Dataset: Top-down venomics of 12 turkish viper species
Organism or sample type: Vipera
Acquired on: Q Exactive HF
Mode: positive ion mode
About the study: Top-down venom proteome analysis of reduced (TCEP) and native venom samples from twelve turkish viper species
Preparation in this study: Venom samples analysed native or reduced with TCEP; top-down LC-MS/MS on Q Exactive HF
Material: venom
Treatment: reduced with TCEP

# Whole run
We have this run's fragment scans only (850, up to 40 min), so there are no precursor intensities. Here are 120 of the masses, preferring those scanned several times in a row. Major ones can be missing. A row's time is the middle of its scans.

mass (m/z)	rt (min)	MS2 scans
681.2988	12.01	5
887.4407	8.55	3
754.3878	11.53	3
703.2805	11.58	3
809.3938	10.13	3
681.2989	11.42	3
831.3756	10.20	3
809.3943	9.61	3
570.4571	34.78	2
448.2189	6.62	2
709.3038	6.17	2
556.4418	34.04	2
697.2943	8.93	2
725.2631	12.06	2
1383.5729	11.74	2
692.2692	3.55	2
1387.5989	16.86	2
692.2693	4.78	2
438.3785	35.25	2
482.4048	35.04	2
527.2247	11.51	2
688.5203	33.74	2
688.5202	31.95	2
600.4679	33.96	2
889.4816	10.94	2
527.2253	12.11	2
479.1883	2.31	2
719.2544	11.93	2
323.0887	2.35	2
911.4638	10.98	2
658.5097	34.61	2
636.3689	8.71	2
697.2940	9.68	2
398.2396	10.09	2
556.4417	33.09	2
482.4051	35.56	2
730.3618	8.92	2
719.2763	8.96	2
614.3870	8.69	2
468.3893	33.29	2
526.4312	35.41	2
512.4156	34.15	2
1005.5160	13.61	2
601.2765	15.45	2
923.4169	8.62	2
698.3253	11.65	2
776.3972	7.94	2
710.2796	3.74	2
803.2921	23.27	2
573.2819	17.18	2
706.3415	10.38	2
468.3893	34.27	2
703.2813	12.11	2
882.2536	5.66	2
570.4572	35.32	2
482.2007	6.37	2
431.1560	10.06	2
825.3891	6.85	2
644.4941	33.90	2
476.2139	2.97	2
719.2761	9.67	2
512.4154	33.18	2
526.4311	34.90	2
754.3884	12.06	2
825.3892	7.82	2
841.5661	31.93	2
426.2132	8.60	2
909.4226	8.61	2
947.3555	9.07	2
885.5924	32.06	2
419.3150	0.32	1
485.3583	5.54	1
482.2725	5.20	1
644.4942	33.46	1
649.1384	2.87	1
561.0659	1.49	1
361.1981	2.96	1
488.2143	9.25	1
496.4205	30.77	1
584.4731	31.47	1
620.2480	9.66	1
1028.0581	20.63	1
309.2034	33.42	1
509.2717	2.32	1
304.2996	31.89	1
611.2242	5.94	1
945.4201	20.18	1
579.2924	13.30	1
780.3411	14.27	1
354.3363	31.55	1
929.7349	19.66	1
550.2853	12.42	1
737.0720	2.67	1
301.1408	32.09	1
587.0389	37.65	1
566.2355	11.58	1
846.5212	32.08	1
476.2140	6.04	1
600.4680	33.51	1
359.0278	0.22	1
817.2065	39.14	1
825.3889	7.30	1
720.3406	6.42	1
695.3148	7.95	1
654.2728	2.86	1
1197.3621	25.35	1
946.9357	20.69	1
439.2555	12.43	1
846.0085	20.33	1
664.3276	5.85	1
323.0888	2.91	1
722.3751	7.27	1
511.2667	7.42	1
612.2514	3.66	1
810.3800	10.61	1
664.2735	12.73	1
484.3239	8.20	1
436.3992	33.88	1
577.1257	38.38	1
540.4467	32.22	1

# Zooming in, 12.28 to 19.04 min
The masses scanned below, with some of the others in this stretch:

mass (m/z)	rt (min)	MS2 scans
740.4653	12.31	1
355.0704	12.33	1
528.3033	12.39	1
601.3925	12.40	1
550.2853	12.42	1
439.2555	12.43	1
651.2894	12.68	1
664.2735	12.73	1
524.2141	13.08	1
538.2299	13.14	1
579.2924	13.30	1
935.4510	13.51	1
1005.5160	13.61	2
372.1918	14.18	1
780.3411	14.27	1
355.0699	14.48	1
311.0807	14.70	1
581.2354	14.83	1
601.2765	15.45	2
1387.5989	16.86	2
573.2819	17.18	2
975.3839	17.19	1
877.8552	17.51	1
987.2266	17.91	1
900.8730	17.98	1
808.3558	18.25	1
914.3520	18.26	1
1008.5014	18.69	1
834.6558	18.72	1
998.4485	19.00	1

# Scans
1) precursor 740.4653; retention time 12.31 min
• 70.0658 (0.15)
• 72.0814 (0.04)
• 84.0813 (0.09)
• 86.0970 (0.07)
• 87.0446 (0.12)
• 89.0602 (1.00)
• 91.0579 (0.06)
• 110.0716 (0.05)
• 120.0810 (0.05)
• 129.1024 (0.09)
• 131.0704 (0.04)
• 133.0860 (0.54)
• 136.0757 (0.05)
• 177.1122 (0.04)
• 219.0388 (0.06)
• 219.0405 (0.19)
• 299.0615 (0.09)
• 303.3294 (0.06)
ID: [M+NH4]+ of C32H66O17; best candidate, uncertain: HO-PEG16-OH, OCCOCCOCCOCCOCCOCCOCCOCCOCCOCCOCCOCCOCCOCCOCCOCCO.
Annotated peaks:
87.0446 C4H7O2+
89.0602 C4H9O2+
131.0704 C6H11O3+
133.0860 C6H13O3+
177.1122 C8H17O4+
299.0615 C9H15O11+
Ranked candidates for C32H66O17 [M+NH4]+:
HO-PEG16-OH, OCCOCCOCCOCCOCCOCCOCCOCCOCCOCCOCCOCCOCCOCCOCCOCCO, p=0.63
none of these, p=0.37

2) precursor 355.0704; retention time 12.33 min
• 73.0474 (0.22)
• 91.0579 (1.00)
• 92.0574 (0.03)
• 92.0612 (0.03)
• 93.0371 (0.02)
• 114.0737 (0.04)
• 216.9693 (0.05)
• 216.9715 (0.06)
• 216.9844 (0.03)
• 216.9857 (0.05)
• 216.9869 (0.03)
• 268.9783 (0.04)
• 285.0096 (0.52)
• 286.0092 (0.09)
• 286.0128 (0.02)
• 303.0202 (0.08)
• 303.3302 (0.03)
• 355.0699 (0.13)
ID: Likely siloxane background ion.

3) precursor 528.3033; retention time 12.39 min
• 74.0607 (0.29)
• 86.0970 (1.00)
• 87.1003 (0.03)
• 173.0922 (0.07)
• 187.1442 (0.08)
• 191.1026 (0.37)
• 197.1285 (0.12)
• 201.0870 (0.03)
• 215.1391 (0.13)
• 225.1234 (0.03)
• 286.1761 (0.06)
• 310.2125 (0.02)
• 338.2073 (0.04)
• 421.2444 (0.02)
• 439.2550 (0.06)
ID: Ion C24H42N5O8+, likely [M+H]+ of C24H41N5O8; structure open. Likely class: Polypeptides.
Annotated peaks:
74.0607 C3H8NO+
86.0970 C5H12N+
173.0922 C7H13N2O3+
187.1442 C9H19N2O2+
191.1026 C7H15N2O4+
197.1285 C10H17N2O2+
215.1391 C10H19N2O3+
286.1761 C13H24N3O4+
338.2073 C17H28N3O4+
439.2550 C21H35N4O6+ loss of C3H7NO2

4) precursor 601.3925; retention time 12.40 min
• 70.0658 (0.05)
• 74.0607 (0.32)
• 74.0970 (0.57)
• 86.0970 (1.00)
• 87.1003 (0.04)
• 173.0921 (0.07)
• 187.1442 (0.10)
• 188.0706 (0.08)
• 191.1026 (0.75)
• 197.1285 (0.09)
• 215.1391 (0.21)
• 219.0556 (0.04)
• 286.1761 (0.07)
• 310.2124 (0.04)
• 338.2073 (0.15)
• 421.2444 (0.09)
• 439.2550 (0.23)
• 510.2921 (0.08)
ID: Small ions: 173.0921 C7H13N2O3+, 86.0970 C5H12N+, 74.0970 C4H12N+, 74.0607 C3H8NO+, 70.0658 C4H8N+. Commonly read as 86.0970 (leucine or isoleucine immonium), though other structures fit. Candidate ion formulas, none certain: C28H53N6O8+ 0.13.

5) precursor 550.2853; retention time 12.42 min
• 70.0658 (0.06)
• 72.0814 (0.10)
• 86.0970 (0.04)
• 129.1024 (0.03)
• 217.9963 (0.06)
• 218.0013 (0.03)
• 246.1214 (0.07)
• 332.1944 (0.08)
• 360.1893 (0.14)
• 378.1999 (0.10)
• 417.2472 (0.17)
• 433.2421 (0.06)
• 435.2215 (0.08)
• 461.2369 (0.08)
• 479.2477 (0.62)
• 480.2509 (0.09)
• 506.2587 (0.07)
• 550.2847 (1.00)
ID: Comes out with scan 3, and together they fit one molecule, C24H41N5O8, as [M+H]+ there and [M+Na]+ here. So this ion is probably C24H41N5NaO8+.
Annotated peaks:
70.0658 C4H8N+
72.0814 C4H10N+
86.0970 C5H12N+
129.1024 C6H13N2O+
433.2421 C20H34N4NaO5+
435.2215 C19H32N4NaO6+
461.2369 C21H34N4NaO6+ loss of C3H7NO2
479.2477 C21H36N4NaO7+ loss of C3H5NO
506.2587 C22H37N5NaO7+ loss of C2H4O
550.2847 C24H41N5NaO8+ precursor

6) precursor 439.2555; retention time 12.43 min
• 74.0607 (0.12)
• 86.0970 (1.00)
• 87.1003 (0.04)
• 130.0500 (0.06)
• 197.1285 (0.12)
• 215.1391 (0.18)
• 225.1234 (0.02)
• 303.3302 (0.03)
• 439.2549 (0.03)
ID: Small ions: 130.0500 C5H8NO3+, 86.0970 C5H12N+, 74.0607 C3H8NO+. Commonly read as 86.0970 (leucine or isoleucine immonium), though other structures fit. Candidate ion formulas, none certain: C21H35N4O6+ 0.15.

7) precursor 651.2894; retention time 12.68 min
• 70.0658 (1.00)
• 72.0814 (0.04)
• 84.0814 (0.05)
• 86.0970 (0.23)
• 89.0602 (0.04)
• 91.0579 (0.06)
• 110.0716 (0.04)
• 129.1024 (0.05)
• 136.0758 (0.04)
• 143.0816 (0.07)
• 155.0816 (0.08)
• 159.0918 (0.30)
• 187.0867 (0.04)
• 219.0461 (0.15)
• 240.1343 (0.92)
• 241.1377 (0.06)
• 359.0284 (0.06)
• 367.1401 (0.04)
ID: Small ions: 159.0918 C10H11N2+, 143.0816 C6H11N2O2+, 129.1024 C6H13N2O+, 86.0970 C5H12N+, 84.0814 C5H10N+, 70.0658 C4H8N+. Commonly read as 159.0918 (tryptophan immonium), 86.0970 (leucine or isoleucine immonium), 70.0658 (proline immonium), though other structures fit.

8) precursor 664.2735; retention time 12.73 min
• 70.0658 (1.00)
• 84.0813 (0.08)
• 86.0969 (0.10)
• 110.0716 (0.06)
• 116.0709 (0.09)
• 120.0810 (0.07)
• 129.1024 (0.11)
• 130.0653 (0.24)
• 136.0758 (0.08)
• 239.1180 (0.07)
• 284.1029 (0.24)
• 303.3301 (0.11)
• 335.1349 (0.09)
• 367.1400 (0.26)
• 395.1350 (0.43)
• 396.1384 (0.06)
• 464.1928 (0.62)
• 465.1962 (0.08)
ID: Small ions: 136.0758 C8H10NO+, 130.0653 C9H8N+, 129.1024 C6H13N2O+, 120.0810 C8H10N+, 116.0709 C5H10NO2+, 110.0716 C5H8N3+, 86.0969 C5H12N+, 84.0813 C5H10N+, 70.0658 C4H8N+. Commonly read as 130.0653 (indole methylene), 70.0658 (proline immonium), though other structures fit.

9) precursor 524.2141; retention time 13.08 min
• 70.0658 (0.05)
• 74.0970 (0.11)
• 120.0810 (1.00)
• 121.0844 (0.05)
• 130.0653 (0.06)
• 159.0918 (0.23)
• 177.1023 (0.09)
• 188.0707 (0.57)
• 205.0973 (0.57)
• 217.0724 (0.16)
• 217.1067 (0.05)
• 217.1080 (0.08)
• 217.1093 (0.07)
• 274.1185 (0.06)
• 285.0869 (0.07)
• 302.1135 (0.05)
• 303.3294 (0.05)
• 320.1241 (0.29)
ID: Ion C26H30N5O7+, likely [M+H]+ of C26H29N5O7; structure open. Likely class: Polypeptides.
Annotated peaks:
70.0658 C4H8N+
74.0970 C4H12N+
120.0810 C8H10N+
130.0653 C9H8N+
159.0918 C10H11N2+
177.1023 C10H13N2O+
188.0707 C11H10NO2+
205.0973 C11H13N2O2+
217.0724 C10H9N4O2+
217.1093 C11H13N4O+
274.1185 C14H16N3O3+
285.0869 C15H13N2O4+
302.1135 C15H16N3O4+
320.1241 C15H18N3O5+
Ranked candidates for C26H29N5O7 [M+H]+:
NC(Cc1ccccc1)C(=O)NCC(=O)NC(CC(=O)O)C(=O)NC(Cc1c[nH]c2ccccc12)C(=O)O (in silico), p=0.19
NCC(=O)NC(Cc1ccccc1)C(=O)NC(CC(=O)O)C(=O)NC(Cc1c[nH]c2ccccc12)C(=O)O (in silico), p=0.04
none of these, p=0.77

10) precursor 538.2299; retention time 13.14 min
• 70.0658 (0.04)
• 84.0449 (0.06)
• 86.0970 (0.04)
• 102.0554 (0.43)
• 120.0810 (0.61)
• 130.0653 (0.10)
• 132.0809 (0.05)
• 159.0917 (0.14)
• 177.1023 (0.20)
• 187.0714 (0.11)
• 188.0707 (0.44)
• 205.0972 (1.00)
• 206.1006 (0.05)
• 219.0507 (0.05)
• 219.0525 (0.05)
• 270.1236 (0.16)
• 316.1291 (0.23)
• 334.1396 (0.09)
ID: Small ions: 159.0917 C10H11N2+, 130.0653 C9H8N+, 120.0810 C8H10N+, 102.0554 C4H8NO2+, 84.0449 C4H6NO+. Commonly read as 120.0810 (phenylalanine immonium), though other structures fit.

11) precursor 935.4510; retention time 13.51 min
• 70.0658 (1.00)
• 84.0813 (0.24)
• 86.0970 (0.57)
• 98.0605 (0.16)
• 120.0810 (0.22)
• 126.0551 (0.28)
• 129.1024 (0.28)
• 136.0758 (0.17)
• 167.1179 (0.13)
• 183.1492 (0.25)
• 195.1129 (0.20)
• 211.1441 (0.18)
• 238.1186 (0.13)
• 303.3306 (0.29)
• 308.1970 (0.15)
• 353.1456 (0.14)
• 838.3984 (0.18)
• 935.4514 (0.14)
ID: Tentative composition C46H63N8O13+.
Annotated peaks:
70.0658 C4H8N+
84.0813 C5H10N+
86.0970 C5H12N+
98.0605 C5H8NO+
120.0810 C8H10N+
126.0551 C6H8NO2+
129.1024 C6H13N2O+
136.0758 C8H10NO+
167.1179 C9H15N2O+
183.1492 C10H19N2O+
195.1129 C10H15N2O2+
211.1441 C11H19N2O2+
238.1186 C11H16N3O3+
308.1970 C16H26N3O3+
838.3984 C41H56N7O12+ loss of C5H7NO
935.4514 C46H63N8O13+ precursor

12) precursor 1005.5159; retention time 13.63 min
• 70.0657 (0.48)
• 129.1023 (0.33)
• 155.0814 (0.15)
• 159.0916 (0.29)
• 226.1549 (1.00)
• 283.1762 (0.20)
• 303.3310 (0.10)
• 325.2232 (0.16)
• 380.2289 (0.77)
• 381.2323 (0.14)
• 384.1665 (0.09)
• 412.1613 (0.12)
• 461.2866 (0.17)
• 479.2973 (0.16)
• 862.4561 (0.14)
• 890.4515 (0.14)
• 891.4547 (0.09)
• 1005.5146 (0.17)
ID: Small ions: 159.0916 C10H11N2+, 129.1023 C6H13N2O+, 70.0657 C4H8N+. Commonly read as 159.0916 (tryptophan immonium), 70.0657 (proline immonium), though other structures fit.

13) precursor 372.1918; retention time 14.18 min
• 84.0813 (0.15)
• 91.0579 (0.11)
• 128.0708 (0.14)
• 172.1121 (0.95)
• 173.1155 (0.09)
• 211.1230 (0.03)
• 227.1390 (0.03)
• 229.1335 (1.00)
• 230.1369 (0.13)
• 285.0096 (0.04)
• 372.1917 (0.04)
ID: Ion C20H26N3O4+, likely [M+H]+ of C20H25N3O4; structure open.
Annotated peaks:
84.0813 C5H10N+
128.0708 C6H10NO2+
172.1121 C12H14N+
229.1335 C14H17N2O+
372.1917 C20H26N3O4+ precursor

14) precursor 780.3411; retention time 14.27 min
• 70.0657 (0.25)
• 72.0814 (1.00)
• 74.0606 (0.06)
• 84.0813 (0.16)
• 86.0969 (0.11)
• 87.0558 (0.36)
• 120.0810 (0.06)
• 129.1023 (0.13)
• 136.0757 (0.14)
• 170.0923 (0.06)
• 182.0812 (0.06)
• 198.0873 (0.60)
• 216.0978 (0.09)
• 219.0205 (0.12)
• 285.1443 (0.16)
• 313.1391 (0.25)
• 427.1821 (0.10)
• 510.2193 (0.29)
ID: Small ions: 170.0923 C7H12N3O2+, 129.1023 C6H13N2O+, 120.0810 C8H10N+, 87.0558 C3H7N2O+, 86.0969 C5H12N+, 84.0813 C5H10N+, 74.0606 C3H8NO+, 72.0814 C4H10N+, 70.0657 C4H8N+. Commonly read as 84.0813 (lysine or pipecolate immonium), 70.0657 (proline immonium), though other structures fit.

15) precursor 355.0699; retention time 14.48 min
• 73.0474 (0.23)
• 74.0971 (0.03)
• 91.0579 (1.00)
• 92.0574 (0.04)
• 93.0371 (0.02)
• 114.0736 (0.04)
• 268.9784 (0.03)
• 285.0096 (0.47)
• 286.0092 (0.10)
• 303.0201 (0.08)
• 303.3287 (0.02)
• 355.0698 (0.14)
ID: Likely siloxane background ion.

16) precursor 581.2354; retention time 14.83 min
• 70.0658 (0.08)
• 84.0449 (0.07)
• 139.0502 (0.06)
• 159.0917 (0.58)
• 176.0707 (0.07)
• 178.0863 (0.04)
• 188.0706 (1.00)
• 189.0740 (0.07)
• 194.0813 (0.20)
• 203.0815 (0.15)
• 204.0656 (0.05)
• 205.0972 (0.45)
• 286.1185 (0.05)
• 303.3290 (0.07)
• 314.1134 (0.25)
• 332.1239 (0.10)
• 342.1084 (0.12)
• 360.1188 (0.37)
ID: Ion C28H33N6O8+, likely [M+NH4]+ of C28H29N5O8; structure open.
Annotated peaks:
70.0658 C4H8N+
84.0449 C4H6NO+
139.0502 C6H7N2O2+
159.0917 C10H11N2+
176.0707 C10H10NO2+
178.0863 C10H12NO2+
188.0706 C11H10NO2+
194.0813 C10H12NO3+
203.0815 C11H11N2O2+
204.0656 C11H10NO3+
205.0972 C11H13N2O2+
286.1185 C15H16N3O3+
314.1134 C16H16N3O4+
342.1084 C17H16N3O5+

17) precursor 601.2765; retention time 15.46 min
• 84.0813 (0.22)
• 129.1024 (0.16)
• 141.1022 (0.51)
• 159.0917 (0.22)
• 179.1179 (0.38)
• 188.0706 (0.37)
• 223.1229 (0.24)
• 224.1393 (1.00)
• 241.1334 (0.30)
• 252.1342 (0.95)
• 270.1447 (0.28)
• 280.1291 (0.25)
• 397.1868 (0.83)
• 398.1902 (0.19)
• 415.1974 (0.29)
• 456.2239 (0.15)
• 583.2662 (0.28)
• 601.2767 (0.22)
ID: Precursor loses H2O to 583.2662. Small ions: 159.0917 C10H11N2+, 129.1024 C6H13N2O+, 84.0813 C5H10N+. Commonly read as 159.0917 (tryptophan immonium), 84.0813 (lysine or pipecolate immonium), though other structures fit. Candidate ion formulas, none certain: C32H37N6O6+ 0.16.

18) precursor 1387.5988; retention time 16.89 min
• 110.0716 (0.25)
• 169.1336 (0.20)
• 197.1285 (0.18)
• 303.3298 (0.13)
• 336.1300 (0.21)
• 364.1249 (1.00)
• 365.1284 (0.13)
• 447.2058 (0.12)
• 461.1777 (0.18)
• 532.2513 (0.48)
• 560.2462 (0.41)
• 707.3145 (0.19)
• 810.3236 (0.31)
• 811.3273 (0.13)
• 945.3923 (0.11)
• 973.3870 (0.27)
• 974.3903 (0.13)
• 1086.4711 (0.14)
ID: Small ions: 110.0716 C5H8N3+. Commonly read as 110.0716 (histidine immonium), though other structures fit.

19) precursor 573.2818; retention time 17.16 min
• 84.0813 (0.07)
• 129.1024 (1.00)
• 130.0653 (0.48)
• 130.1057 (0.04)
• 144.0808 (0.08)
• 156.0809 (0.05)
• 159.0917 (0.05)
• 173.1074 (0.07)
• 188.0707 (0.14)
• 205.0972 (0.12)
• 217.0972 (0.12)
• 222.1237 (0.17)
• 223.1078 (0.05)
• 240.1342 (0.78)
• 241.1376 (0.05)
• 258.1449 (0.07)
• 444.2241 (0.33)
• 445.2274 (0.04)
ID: Small ions: 173.1074 C11H13N2+, 159.0917 C10H11N2+, 144.0808 C10H10N+, 130.0653 C9H8N+, 129.1024 C6H13N2O+, 84.0813 C5H10N+. Commonly read as 130.0653 (indole methylene), though other structures fit.

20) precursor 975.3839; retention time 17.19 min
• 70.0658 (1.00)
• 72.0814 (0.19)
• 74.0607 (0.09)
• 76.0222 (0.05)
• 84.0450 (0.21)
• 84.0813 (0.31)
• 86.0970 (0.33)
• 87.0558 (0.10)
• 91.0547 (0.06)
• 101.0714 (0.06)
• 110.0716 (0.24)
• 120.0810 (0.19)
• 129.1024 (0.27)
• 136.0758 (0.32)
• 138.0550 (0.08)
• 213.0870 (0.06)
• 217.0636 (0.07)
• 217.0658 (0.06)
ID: Small ions: 136.0758 C8H10NO+, 129.1024 C6H13N2O+, 120.0810 C8H10N+, 110.0716 C5H8N3+, 101.0714 C4H9N2O+, 91.0547 C7H7+, 87.0558 C3H7N2O+, 86.0970 C5H12N+, 84.0813 C5H10N+, 84.0450 C4H6NO+, 74.0607 C3H8NO+, 72.0814 C4H10N+, 70.0658 C4H8N+. Commonly read as 136.0758 (tyrosine immonium), 120.0810 (phenylalanine immonium), 110.0716 (histidine immonium), though other structures fit.

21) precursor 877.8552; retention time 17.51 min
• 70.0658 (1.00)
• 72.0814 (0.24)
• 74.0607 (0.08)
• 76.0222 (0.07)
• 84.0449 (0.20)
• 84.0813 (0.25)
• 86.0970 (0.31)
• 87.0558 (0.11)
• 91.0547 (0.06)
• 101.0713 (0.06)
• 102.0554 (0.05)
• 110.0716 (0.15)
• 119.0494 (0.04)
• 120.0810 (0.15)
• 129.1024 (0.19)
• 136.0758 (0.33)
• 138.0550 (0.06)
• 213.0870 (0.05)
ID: Small ions: 136.0758 C8H10NO+, 129.1024 C6H13N2O+, 120.0810 C8H10N+, 110.0716 C5H8N3+, 101.0713 C4H9N2O+, 91.0547 C7H7+, 87.0558 C3H7N2O+, 86.0970 C5H12N+, 84.0813 C5H10N+, 84.0449 C4H6NO+, 74.0607 C3H8NO+, 72.0814 C4H10N+, 70.0658 C4H8N+. Commonly read as 136.0758 (tyrosine immonium), 120.0810 (phenylalanine immonium), 110.0716 (histidine immonium), though other structures fit.

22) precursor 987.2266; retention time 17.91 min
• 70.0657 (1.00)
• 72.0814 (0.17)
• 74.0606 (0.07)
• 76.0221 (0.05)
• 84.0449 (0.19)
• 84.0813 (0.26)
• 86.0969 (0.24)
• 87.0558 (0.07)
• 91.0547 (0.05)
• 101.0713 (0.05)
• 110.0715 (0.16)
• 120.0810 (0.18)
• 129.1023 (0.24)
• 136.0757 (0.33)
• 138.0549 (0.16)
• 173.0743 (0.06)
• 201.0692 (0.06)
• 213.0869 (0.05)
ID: Small ions: 129.1023 C6H13N2O+, 120.0810 C8H10N+, 110.0715 C5H8N3+, 101.0713 C4H9N2O+, 91.0547 C7H7+, 87.0558 C3H7N2O+, 86.0969 C5H12N+, 84.0813 C5H10N+, 84.0449 C4H6NO+, 74.0606 C3H8NO+, 72.0814 C4H10N+, 70.0657 C4H8N+. Commonly read as 120.0810 (phenylalanine immonium), 110.0715 (histidine immonium), 86.0969 (leucine or isoleucine immonium), though other structures fit.

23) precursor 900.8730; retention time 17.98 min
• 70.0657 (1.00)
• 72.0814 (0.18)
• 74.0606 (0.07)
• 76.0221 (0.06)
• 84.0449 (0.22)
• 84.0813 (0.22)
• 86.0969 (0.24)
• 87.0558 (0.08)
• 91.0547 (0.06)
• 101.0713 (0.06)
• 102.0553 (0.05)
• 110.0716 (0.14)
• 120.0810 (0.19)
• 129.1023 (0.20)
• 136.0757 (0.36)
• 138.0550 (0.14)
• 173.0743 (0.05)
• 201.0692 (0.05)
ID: Small ions: 129.1023 C6H13N2O+, 120.0810 C8H10N+, 110.0716 C5H8N3+, 101.0713 C4H9N2O+, 91.0547 C7H7+, 87.0558 C3H7N2O+, 86.0969 C5H12N+, 84.0813 C5H10N+, 84.0449 C4H6NO+, 74.0606 C3H8NO+, 72.0814 C4H10N+, 70.0657 C4H8N+. Commonly read as 120.0810 (phenylalanine immonium), 86.0969 (leucine or isoleucine immonium), 84.0813 (lysine or pipecolate immonium), though other structures fit.

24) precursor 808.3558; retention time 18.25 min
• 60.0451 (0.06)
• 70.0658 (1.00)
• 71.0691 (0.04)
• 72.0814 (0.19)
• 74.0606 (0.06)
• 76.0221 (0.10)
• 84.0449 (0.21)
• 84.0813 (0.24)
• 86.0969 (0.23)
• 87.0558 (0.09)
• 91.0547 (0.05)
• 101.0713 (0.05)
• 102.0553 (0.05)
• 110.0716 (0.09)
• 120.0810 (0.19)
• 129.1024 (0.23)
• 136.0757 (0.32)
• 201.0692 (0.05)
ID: Small ions: 129.1024 C6H13N2O+, 120.0810 C8H10N+, 110.0716 C5H8N3+, 102.0553 C4H8NO2+, 101.0713 C4H9N2O+, 91.0547 C7H7+, 87.0558 C3H7N2O+, 86.0969 C5H12N+, 84.0813 C5H10N+, 84.0449 C4H6NO+, 74.0606 C3H8NO+, 72.0814 C4H10N+, 70.0658 C4H8N+, 60.0451 C2H6NO+. Commonly read as 120.0810 (phenylalanine immonium), 86.0969 (leucine or isoleucine immonium), 84.0813 (lysine or pipecolate immonium), though other structures fit.

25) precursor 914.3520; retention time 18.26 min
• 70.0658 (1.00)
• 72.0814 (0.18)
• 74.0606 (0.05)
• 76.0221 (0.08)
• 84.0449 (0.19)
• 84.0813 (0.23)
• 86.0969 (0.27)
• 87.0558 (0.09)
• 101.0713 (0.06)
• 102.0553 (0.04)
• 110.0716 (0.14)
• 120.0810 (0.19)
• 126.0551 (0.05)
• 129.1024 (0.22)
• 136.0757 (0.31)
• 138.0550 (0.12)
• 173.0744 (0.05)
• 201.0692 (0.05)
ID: Small ions: 129.1024 C6H13N2O+, 126.0551 C6H8NO2+, 120.0810 C8H10N+, 110.0716 C5H8N3+, 101.0713 C4H9N2O+, 87.0558 C3H7N2O+, 86.0969 C5H12N+, 84.0813 C5H10N+, 84.0449 C4H6NO+, 74.0606 C3H8NO+, 72.0814 C4H10N+, 70.0658 C4H8N+. Commonly read as 120.0810 (phenylalanine immonium), 86.0969 (leucine or isoleucine immonium), 84.0813 (lysine or pipecolate immonium), though other structures fit.

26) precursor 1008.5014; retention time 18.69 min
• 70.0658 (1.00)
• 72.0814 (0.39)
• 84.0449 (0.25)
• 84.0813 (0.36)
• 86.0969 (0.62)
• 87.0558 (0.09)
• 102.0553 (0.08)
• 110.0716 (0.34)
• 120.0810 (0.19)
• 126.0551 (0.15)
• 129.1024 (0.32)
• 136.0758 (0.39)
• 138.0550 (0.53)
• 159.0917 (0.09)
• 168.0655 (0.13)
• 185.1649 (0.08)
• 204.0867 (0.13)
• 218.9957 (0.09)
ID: Small ions: 159.0917 C10H11N2+, 129.1024 C6H13N2O+, 126.0551 C6H8NO2+, 120.0810 C8H10N+, 110.0716 C5H8N3+, 102.0553 C4H8NO2+, 87.0558 C3H7N2O+, 86.0969 C5H12N+, 84.0813 C5H10N+, 84.0449 C4H6NO+, 72.0814 C4H10N+, 70.0658 C4H8N+. Commonly read as 120.0810 (phenylalanine immonium), 110.0716 (histidine immonium), 86.0969 (leucine or isoleucine immonium), though other structures fit.

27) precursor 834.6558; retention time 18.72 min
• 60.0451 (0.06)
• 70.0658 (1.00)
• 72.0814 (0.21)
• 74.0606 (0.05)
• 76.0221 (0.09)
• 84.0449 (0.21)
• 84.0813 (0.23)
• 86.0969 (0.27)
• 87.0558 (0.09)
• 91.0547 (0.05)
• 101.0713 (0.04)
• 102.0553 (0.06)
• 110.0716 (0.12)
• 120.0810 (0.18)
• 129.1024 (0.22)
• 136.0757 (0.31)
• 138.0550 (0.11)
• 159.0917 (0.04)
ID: Small ions: 129.1024 C6H13N2O+, 120.0810 C8H10N+, 110.0716 C5H8N3+, 102.0553 C4H8NO2+, 91.0547 C7H7+, 87.0558 C3H7N2O+, 86.0969 C5H12N+, 84.0813 C5H10N+, 84.0449 C4H6NO+, 72.0814 C4H10N+, 70.0658 C4H8N+, 60.0451 C2H6NO+. Commonly read as 120.0810 (phenylalanine immonium), 86.0969 (leucine or isoleucine immonium), 84.0813 (lysine or pipecolate immonium), though other structures fit.

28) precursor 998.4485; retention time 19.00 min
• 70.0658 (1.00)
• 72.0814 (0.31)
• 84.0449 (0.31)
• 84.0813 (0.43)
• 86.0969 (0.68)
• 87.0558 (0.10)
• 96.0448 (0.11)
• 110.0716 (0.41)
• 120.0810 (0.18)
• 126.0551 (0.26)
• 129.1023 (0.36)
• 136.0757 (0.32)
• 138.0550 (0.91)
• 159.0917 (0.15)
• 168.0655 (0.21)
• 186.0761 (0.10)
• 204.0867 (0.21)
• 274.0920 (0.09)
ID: Small ions: 159.0917 C10H11N2+, 129.1023 C6H13N2O+, 126.0551 C6H8NO2+, 120.0810 C8H10N+, 110.0716 C5H8N3+, 96.0448 C5H6NO+, 87.0558 C3H7N2O+, 86.0969 C5H12N+, 84.0813 C5H10N+, 84.0449 C4H6NO+, 72.0814 C4H10N+, 70.0658 C4H8N+. Commonly read as 159.0917 (tryptophan immonium), 120.0810 (phenylalanine immonium), 110.0716 (histidine immonium), though other structures fit.

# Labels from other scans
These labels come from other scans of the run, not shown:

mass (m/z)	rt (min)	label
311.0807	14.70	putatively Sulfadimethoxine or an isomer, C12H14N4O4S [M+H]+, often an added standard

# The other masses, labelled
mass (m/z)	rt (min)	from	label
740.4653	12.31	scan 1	tentatively HO-PEG16-OH, C32H66O17 [M+NH4]+, usually a lab contaminant
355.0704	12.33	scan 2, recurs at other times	probably a siloxane background ion (perhaps background, or a peak's tail)
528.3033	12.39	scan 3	probably C24H41N5O8 [M+H]+
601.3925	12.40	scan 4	unknown
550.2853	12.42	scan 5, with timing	probably [M+Na]+ of the molecule that gives 528.3033 (C24H41N5O8)
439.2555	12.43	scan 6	unknown
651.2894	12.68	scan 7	unknown
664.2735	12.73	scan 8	unknown
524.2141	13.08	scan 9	probably C26H29N5O7 [M+H]+
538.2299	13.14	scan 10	unknown
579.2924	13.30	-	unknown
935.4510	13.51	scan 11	tentatively C46H63N8O13+
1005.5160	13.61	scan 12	unknown
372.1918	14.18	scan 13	probably C20H25N3O4 [M+H]+
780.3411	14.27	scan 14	unknown
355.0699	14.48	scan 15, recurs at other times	probably a siloxane background ion (perhaps background, or a peak's tail)
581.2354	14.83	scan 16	probably C28H29N5O8 [M+NH4]+
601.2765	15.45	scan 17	unknown
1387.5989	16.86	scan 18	unknown
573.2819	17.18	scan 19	unknown
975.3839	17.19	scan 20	unknown
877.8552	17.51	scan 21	unknown
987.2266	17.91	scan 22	unknown
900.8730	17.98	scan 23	unknown
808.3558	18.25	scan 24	unknown
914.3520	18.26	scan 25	unknown
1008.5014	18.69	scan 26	unknown
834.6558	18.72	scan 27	unknown
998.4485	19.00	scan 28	unknown

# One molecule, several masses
- At 12.39 min, 2 masses probably come from one molecule, C24H41N5O8: 528.3033 [M+H]+ and 550.2853 [M+Na]+.